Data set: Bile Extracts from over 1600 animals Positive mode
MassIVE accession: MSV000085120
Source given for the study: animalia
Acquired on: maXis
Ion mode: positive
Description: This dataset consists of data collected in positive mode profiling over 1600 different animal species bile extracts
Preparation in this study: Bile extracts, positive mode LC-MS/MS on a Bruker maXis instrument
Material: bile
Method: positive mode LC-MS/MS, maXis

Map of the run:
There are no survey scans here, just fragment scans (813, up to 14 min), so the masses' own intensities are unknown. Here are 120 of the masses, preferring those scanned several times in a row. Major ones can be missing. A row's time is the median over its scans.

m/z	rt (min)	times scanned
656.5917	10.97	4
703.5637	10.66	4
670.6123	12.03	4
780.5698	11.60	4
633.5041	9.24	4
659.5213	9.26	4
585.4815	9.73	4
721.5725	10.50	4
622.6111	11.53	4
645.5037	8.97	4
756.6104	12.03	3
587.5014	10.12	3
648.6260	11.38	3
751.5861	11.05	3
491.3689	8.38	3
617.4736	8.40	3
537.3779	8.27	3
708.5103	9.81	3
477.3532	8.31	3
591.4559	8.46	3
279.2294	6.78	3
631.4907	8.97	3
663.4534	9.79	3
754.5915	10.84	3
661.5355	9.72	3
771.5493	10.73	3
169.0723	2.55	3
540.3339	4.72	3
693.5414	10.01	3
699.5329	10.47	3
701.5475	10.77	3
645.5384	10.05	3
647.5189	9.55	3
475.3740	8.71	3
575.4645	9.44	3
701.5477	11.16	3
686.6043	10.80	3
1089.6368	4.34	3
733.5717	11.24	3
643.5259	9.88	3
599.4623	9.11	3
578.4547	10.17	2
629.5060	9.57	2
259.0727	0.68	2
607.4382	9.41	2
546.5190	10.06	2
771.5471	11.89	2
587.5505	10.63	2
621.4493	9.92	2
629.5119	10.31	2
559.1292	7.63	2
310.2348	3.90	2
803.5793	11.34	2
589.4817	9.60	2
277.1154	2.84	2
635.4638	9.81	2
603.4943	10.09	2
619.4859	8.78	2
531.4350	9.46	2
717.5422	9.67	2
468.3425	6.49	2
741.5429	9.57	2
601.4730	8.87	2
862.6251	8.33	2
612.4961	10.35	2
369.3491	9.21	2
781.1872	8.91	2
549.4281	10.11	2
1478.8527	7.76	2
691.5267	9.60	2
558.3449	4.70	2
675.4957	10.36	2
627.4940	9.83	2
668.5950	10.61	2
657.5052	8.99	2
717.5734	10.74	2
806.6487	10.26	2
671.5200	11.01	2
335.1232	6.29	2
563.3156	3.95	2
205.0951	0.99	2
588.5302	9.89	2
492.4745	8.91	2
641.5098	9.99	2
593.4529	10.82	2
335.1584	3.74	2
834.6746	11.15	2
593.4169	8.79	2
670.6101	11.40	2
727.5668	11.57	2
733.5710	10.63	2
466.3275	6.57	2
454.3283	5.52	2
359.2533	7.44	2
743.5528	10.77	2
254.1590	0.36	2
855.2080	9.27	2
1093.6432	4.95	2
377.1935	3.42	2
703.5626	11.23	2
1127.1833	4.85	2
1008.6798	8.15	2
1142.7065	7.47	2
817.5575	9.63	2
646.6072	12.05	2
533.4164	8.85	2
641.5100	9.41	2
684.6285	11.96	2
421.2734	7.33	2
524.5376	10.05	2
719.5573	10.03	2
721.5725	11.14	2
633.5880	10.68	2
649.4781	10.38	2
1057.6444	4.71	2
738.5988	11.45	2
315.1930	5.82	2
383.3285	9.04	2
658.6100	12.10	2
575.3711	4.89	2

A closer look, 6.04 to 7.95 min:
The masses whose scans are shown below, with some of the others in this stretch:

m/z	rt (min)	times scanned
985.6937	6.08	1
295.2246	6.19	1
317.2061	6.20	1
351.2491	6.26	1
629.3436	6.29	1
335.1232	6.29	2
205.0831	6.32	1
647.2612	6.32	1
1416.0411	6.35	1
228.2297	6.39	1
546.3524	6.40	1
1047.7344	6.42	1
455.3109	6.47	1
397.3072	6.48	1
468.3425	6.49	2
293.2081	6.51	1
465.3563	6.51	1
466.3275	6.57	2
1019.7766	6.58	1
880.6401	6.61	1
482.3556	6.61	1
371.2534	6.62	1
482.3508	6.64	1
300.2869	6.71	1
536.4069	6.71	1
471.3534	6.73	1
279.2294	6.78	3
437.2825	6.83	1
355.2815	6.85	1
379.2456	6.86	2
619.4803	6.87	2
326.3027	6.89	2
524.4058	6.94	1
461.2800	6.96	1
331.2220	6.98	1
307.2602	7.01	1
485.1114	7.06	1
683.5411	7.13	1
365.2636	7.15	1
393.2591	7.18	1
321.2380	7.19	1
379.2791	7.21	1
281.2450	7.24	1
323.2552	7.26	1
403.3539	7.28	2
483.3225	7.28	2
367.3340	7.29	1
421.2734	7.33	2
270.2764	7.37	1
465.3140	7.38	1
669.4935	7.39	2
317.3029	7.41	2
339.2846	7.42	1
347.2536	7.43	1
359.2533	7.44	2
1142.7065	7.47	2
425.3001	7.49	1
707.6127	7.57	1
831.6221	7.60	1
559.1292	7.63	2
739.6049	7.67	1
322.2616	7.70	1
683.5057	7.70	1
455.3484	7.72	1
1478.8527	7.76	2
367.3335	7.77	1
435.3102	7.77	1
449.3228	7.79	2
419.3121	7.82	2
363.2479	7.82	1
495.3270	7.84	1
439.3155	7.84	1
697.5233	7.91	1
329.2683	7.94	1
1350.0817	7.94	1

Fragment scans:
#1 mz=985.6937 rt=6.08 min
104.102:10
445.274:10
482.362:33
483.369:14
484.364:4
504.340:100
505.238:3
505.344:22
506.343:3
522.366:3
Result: Tentative composition C48H104N2NaO12P2+. This scan alone may not settle the call. (p = 0.81)

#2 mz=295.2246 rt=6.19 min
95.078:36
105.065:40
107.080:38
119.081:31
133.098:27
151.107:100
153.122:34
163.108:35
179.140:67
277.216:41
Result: Ion formula C18H31O3+; adduct and structure open. This scan alone may not settle the call. Much of the strong signal is not assigned to this ion.

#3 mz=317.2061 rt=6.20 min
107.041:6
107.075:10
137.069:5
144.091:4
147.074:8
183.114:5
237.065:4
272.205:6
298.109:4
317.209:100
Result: Tentative composition C18H30NaO3+. This ion alone may not settle the call.

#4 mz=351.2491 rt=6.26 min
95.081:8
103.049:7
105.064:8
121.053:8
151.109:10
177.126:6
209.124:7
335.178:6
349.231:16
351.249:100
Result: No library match. No confident formula. Small ions: 105.064 C3H9N2O2+.

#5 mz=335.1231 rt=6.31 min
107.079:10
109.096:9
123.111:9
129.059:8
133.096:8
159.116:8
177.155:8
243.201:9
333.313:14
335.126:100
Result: Tentative composition C19H20NaO4+. This ion alone may not settle the call.

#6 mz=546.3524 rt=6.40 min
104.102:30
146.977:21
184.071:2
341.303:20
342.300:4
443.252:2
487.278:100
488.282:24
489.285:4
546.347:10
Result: LPC 18:0, C26H54NO7P, [M+Na]+ (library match). Branching and the place of the chain on the backbone are not determined.
Peak formulas, by exact mass:
- 546.347 = precursor
- 487.278 = C23H45NaO7P+ (loss of C3H9N)
- 341.303 = C21H41O3+

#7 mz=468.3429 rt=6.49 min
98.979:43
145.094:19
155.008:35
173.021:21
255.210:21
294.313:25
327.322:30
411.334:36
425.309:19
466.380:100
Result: Tentative composition C23H51NO6P+. This scan alone may not settle the call. Much of the strong signal is not assigned to this ion.

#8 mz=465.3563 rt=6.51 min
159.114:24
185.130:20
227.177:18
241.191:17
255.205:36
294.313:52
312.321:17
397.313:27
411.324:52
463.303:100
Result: Tentative composition C28H49O5+.

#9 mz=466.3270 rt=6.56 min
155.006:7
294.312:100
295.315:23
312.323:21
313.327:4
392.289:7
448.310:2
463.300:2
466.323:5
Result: Ion C23H49NO6P+, likely [M+H]+ of C23H48NO6P; structure open. (p = 0.98).
Peak formulas, by exact mass:
- 466.323 = precursor
- 392.289 = C20H43NO4P+ (loss of C3H6O2)
- 312.323 = C20H42NO+ (loss of C3H7O5P)
- 294.312 = C20H40N+ (loss of C3H9O6P)
Structure candidates for C23H48NO6P [M+H]+, most likely first:
- CCCCCCCCC=CCCCCCCCCNCCOP(=O)(O)OCC(O)CO (in silico) 9%
- other 91%

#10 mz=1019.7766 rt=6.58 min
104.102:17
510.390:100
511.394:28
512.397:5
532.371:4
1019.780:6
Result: A weak lead: LPC O-18:0, C26H56NO6P, [2M+H]+. This ion alone may not settle the call. (p = 0.65)

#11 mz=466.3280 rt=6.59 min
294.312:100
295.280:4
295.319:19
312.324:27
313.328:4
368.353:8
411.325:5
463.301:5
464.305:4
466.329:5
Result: Ion C23H49NO6P+, likely [M+H]+ of C23H48NO6P; structure open. (p = 0.93).
Peak formulas, by exact mass:
- 466.329 = precursor
- 312.324 = C20H42NO+ (loss of C3H7O5P)
- 294.312 = C20H40N+ (loss of C3H9O6P)
Structure candidates for C23H48NO6P [M+H]+, most likely first:
- CCCCCCCCC=CCCCCCCCCNCCOP(=O)(O)OCC(O)CO (in silico) 9%
- other 91%

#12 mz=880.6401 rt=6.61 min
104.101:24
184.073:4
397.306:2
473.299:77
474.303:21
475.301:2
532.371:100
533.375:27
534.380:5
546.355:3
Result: A weak lead: PC 42:4;O2, C50H92NO10P, [M+H-H2O]+. (p = 0.62).
Peak formulas, by exact mass:
- 532.371 = C28H55NO6P+

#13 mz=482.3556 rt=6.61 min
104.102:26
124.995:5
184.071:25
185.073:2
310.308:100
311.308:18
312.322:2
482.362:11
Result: A weak lead: LPC O-16:0, C24H52NO6P, [M+H]+. This scan alone may not settle the call. (p = 0.66).
Peak formulas, by exact mass:
- 310.308 = C20H40NO+
- 184.071 = C5H15NO4P+

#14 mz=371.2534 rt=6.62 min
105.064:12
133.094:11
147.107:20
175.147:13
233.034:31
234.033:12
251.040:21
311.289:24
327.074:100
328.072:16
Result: Tentative composition C22H36NaO3+. This ion alone may not settle the call. Much of the strong signal is not assigned to this ion.

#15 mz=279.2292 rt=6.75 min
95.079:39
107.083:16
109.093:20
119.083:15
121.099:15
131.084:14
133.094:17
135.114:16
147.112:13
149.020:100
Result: Ion formula C18H31O2+; adduct and structure open. This scan alone may not settle the call. Much of the strong signal is not assigned to this ion.

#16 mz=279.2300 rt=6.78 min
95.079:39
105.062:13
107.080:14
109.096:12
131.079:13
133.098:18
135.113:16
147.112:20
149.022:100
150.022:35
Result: Ion formula C18H31O2+; adduct and structure open. This scan alone may not settle the call. Much of the strong signal is not assigned to this ion.

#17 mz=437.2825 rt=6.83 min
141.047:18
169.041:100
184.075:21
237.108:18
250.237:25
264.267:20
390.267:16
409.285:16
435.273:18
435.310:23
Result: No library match. Tentative formulas, best first: C24H41N2O3S+, score 0.38. Neutral losses: CO to 409.285.

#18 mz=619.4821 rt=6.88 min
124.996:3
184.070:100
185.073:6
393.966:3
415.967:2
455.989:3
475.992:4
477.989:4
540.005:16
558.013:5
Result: [M+H]+ of SM 28:1;O2, C33H67N2O6P (rule-based lipid annotation).
Peak formulas, by exact mass:
- 184.070 = C5H15NO4P+

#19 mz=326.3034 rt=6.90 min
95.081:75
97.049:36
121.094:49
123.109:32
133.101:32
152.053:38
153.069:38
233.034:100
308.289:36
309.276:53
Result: Tentative composition C20H40NO2+. Much of the strong signal is not assigned to this ion.

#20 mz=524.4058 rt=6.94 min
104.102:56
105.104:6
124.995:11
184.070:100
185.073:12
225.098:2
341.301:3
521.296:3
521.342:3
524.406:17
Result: A weak lead: LPC O-19:0, C27H58NO6P, [M+H]+. This scan alone may not settle the call. (p = 0.62).
Peak formulas, by exact mass:
- 524.406 = precursor
- 184.070 = C5H15NO4P+

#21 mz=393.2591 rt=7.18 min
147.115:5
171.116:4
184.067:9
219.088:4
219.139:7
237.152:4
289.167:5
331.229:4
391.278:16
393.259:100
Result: Tentative composition C21H38NaO5+. This ion alone may not settle the call.

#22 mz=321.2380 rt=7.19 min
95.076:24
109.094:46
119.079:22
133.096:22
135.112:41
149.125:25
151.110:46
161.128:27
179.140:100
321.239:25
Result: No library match. No confident formula. Small ions: 119.079 C4H11N2O2+.

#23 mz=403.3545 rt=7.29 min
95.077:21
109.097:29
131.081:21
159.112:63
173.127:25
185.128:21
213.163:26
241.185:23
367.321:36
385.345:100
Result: Ion formula C27H47O2+; adduct and structure open. Much of the strong signal is not assigned to this ion.

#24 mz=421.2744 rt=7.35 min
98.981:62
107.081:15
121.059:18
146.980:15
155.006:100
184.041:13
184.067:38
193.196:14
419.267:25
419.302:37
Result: Tentative composition C21H42O6P+. This scan alone may not settle the call.

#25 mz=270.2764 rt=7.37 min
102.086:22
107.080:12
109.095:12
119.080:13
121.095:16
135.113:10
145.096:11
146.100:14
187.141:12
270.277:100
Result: Tentative composition C17H36NO+. This scan alone may not settle the call.

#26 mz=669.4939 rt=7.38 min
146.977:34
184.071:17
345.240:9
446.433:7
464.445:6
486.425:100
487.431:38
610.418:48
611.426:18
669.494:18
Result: Ion C35H71N2NaO6P+, likely [M+Na]+ of C35H71N2O6P; structure open. (p = 0.96).
Peak formulas, by exact mass:
- 669.494 = precursor
- 610.418 = C32H62NNaO6P+ (loss of C3H9N)

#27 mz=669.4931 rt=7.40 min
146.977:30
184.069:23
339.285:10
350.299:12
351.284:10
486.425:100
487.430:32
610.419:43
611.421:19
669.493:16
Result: Ion C35H71N2NaO6P+, likely [M+Na]+ of C35H71N2O6P; structure open. (p = 0.94).
Peak formulas, by exact mass:
- 669.493 = precursor
- 610.419 = C32H62NNaO6P+ (loss of C3H9N)

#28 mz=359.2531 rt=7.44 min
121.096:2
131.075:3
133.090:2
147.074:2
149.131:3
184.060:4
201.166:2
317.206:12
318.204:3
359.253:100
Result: Tentative composition C21H36NaO3+. This scan alone may not settle the call.

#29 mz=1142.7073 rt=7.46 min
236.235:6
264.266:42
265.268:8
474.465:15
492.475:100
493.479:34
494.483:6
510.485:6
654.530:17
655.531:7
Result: Tentatively Fuc-iGb3Cer d18:1/14:0, CCCCCCCCCCCCCC=CC(O)C(COC1OC(CO)C(OC2OC(CO)C(O)C(OC3OC(CO)C(O)C(O)C3OC3OC(C)C(O)C(O)C3O)C2O)C(O)C1O)NC(=O)CCCCCCCCCCCCC or a related isomer (C56H103NO22, [M+H]+). (p = 0.52).
Peak formulas, by exact mass:
- 654.530 = C38H72NO7+
- 510.485 = C32H64NO3+
- 492.475 = C32H62NO2+
- 474.465 = C32H60NO+
- 264.266 = C18H34N+
- 236.235 = C16H30N+
Structure candidates for C56H103NO22 [M+H]+, most likely first:
- Fuc-iGb3Cer d18:1/14:0, CCCCCCCCCCCCCC=CC(O)C(COC1OC(CO)C(OC2OC(CO)C(O)C(OC3OC(CO)C(O)C(O)C3OC3OC(C)C(O)C(O)C3O)C2O)C(O)C1O)NC(=O)CCCCCCCCCCCCC 15%
- CCCCCCCCCCCCCC=CC(O)C(COC1OC(CO)C(OC2OC(CO)C(O)C(OC3OC(CO)C(O)C(O)C3O)C2OC2OC(C)C(O)C(O)C2O)C(O)C1O)NC(=O)CCCCCCCCCCCCC (in silico) 8%
- other 77%

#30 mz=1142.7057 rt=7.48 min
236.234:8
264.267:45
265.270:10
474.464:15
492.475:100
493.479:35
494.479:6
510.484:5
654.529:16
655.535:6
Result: Tentatively Fuc-iGb3Cer d18:1/14:0, CCCCCCCCCCCCCC=CC(O)C(COC1OC(CO)C(OC2OC(CO)C(O)C(OC3OC(CO)C(O)C(O)C3OC3OC(C)C(O)C(O)C3O)C2O)C(O)C1O)NC(=O)CCCCCCCCCCCCC or a related isomer (C56H103NO22, [M+H]+). (p = 0.52).
Peak formulas, by exact mass:
- 654.529 = C38H72NO7+
- 510.484 = C32H64NO3+
- 492.475 = C32H62NO2+
- 474.464 = C32H60NO+
- 264.267 = C18H34N+
- 236.234 = C16H30N+
Structure candidates for C56H103NO22 [M+H]+, most likely first:
- Fuc-iGb3Cer d18:1/14:0, CCCCCCCCCCCCCC=CC(O)C(COC1OC(CO)C(OC2OC(CO)C(O)C(OC3OC(CO)C(O)C(O)C3OC3OC(C)C(O)C(O)C3O)C2O)C(O)C1O)NC(=O)CCCCCCCCCCCCC 15%
- CCCCCCCCCCCCCC=CC(O)C(COC1OC(CO)C(OC2OC(CO)C(O)C(OC3OC(CO)C(O)C(O)C3O)C2OC2OC(C)C(O)C(O)C2O)C(O)C1O)NC(=O)CCCCCCCCCCCCC (in silico) 8%
- other 77%

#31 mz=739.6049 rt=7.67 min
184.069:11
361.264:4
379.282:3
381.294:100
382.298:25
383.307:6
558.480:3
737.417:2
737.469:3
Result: Ion formula C42H84NaO8+; adduct and structure open. (p = 0.96).
Peak formulas, by exact mass:
- 383.307 = C21H44NaO4+

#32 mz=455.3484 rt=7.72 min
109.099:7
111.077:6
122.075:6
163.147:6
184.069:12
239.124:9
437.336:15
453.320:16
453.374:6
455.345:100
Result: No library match. No confident formula. Neutral losses: H2O to 437.336. Small ions: 163.147 C12H19+.

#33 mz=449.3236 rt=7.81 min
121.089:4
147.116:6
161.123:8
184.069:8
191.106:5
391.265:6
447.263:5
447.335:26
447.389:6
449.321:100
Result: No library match. No confident formula. Small ions: 147.116 C11H15+.

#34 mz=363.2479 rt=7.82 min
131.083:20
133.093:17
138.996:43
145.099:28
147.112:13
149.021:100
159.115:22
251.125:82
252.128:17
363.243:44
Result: Ion C20H36NaO4+, likely [M+Na]+ of C20H36O4; structure open. This scan alone may not settle the call. (p = 0.84).
Peak formulas, by exact mass:
- 363.243 = precursor
- 251.125 = C12H20NaO4+ (loss of C8H16)
- 159.115 = C12H15+

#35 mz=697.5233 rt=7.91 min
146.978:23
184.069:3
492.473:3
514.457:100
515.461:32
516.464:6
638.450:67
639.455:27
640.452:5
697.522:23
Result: [M+Na]+ of SM 32:1;O2, C37H75N2O6P. (p = 0.94).
Peak formulas, by exact mass:
- 697.522 = precursor
- 638.450 = C34H66NNaO6P+ (loss of C3H9N)

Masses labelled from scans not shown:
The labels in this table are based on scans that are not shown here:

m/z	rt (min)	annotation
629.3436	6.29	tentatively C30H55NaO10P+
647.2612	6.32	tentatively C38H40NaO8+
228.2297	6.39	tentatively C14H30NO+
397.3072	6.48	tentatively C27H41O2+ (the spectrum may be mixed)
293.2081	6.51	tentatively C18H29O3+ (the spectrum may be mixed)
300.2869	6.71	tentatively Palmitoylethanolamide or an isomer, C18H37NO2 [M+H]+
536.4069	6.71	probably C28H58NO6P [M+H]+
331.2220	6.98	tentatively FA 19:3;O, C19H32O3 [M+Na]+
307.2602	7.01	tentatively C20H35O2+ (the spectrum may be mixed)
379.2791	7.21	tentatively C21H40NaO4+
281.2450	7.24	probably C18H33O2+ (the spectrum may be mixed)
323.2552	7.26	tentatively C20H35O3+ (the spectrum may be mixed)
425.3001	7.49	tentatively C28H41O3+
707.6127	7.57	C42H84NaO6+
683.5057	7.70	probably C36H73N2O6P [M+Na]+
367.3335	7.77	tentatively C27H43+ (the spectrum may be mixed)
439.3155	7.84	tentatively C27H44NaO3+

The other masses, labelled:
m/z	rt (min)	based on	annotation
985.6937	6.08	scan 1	tentatively C48H104N2NaO12P2+
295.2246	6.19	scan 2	probably C18H31O3+ (the spectrum may be mixed)
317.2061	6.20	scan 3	tentatively C18H30NaO3+
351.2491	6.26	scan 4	unknown
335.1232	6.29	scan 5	tentatively C19H20NaO4+
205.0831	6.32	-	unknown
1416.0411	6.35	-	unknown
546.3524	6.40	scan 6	putatively LPC 18:0, C26H54NO7P [M+Na]+
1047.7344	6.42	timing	probably [2M+H]+ of the molecule that gives 546.3524 (putatively LPC 18:0)
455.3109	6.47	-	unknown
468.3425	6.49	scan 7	tentatively C23H51NO6P+ (the spectrum may be mixed)
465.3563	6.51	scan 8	tentatively C28H49O5+
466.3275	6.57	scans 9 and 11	probably C23H48NO6P [M+H]+
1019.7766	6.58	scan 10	tentatively LPC O-18:0, C26H56NO6P [2M+H]+
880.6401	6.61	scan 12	tentatively PC 42:4;O2, C50H92NO10P [M+H-H2O]+
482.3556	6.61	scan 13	tentatively LPC O-16:0, C24H52NO6P [M+H]+
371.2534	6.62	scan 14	tentatively C22H36NaO3+ (the spectrum may be mixed)
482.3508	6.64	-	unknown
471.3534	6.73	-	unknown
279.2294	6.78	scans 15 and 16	probably C18H31O2+ (the spectrum may be mixed)
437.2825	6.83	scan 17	unknown
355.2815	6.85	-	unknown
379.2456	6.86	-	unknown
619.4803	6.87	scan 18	SM 28:1;O2, C33H67N2O6P [M+H]+
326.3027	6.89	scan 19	tentatively C20H40NO2+ (the spectrum may be mixed)
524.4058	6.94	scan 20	tentatively LPC O-19:0, C27H58NO6P [M+H]+
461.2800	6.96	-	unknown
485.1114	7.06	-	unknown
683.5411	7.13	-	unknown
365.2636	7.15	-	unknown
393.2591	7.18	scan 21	tentatively C21H38NaO5+
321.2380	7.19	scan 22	unknown
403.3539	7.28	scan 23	probably C27H47O2+ (the spectrum may be mixed)
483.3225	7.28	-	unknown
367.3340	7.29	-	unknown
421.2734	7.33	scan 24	tentatively C21H42O6P+
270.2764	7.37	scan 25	tentatively C17H36NO+
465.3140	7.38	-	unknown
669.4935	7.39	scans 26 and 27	probably C35H71N2O6P [M+Na]+
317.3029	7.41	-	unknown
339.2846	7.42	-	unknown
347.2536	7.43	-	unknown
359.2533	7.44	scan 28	tentatively C21H36NaO3+
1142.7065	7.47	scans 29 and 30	tentatively Fuc-iGb3Cer d18:1/14:0 or an isomer, C56H103NO22 [M+H]+
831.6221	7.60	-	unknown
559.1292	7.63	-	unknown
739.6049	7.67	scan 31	C42H84NaO8+
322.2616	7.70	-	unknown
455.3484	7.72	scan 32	unknown
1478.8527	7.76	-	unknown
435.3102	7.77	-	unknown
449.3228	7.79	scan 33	unknown
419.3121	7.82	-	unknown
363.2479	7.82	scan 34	probably C20H36O4 [M+Na]+
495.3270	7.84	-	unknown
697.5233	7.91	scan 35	SM 32:1;O2, C37H75N2O6P [M+Na]+
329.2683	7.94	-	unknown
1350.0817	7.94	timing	probably [2M+H]+ of the molecule that gives 697.5233 (SM 32:1;O2)

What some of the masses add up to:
- At 6.40 min, 2 masses probably come from one molecule, putatively LPC 18:0 (C26H54NO7P): 546.3524 [M+Na]+ and 1047.7344 [2M+H]+.
- At 7.91 min, 2 masses probably come from one molecule, SM 32:1;O2 (C37H75N2O6P): 697.5233 [M+Na]+ and 1350.0817 [2M+H]+.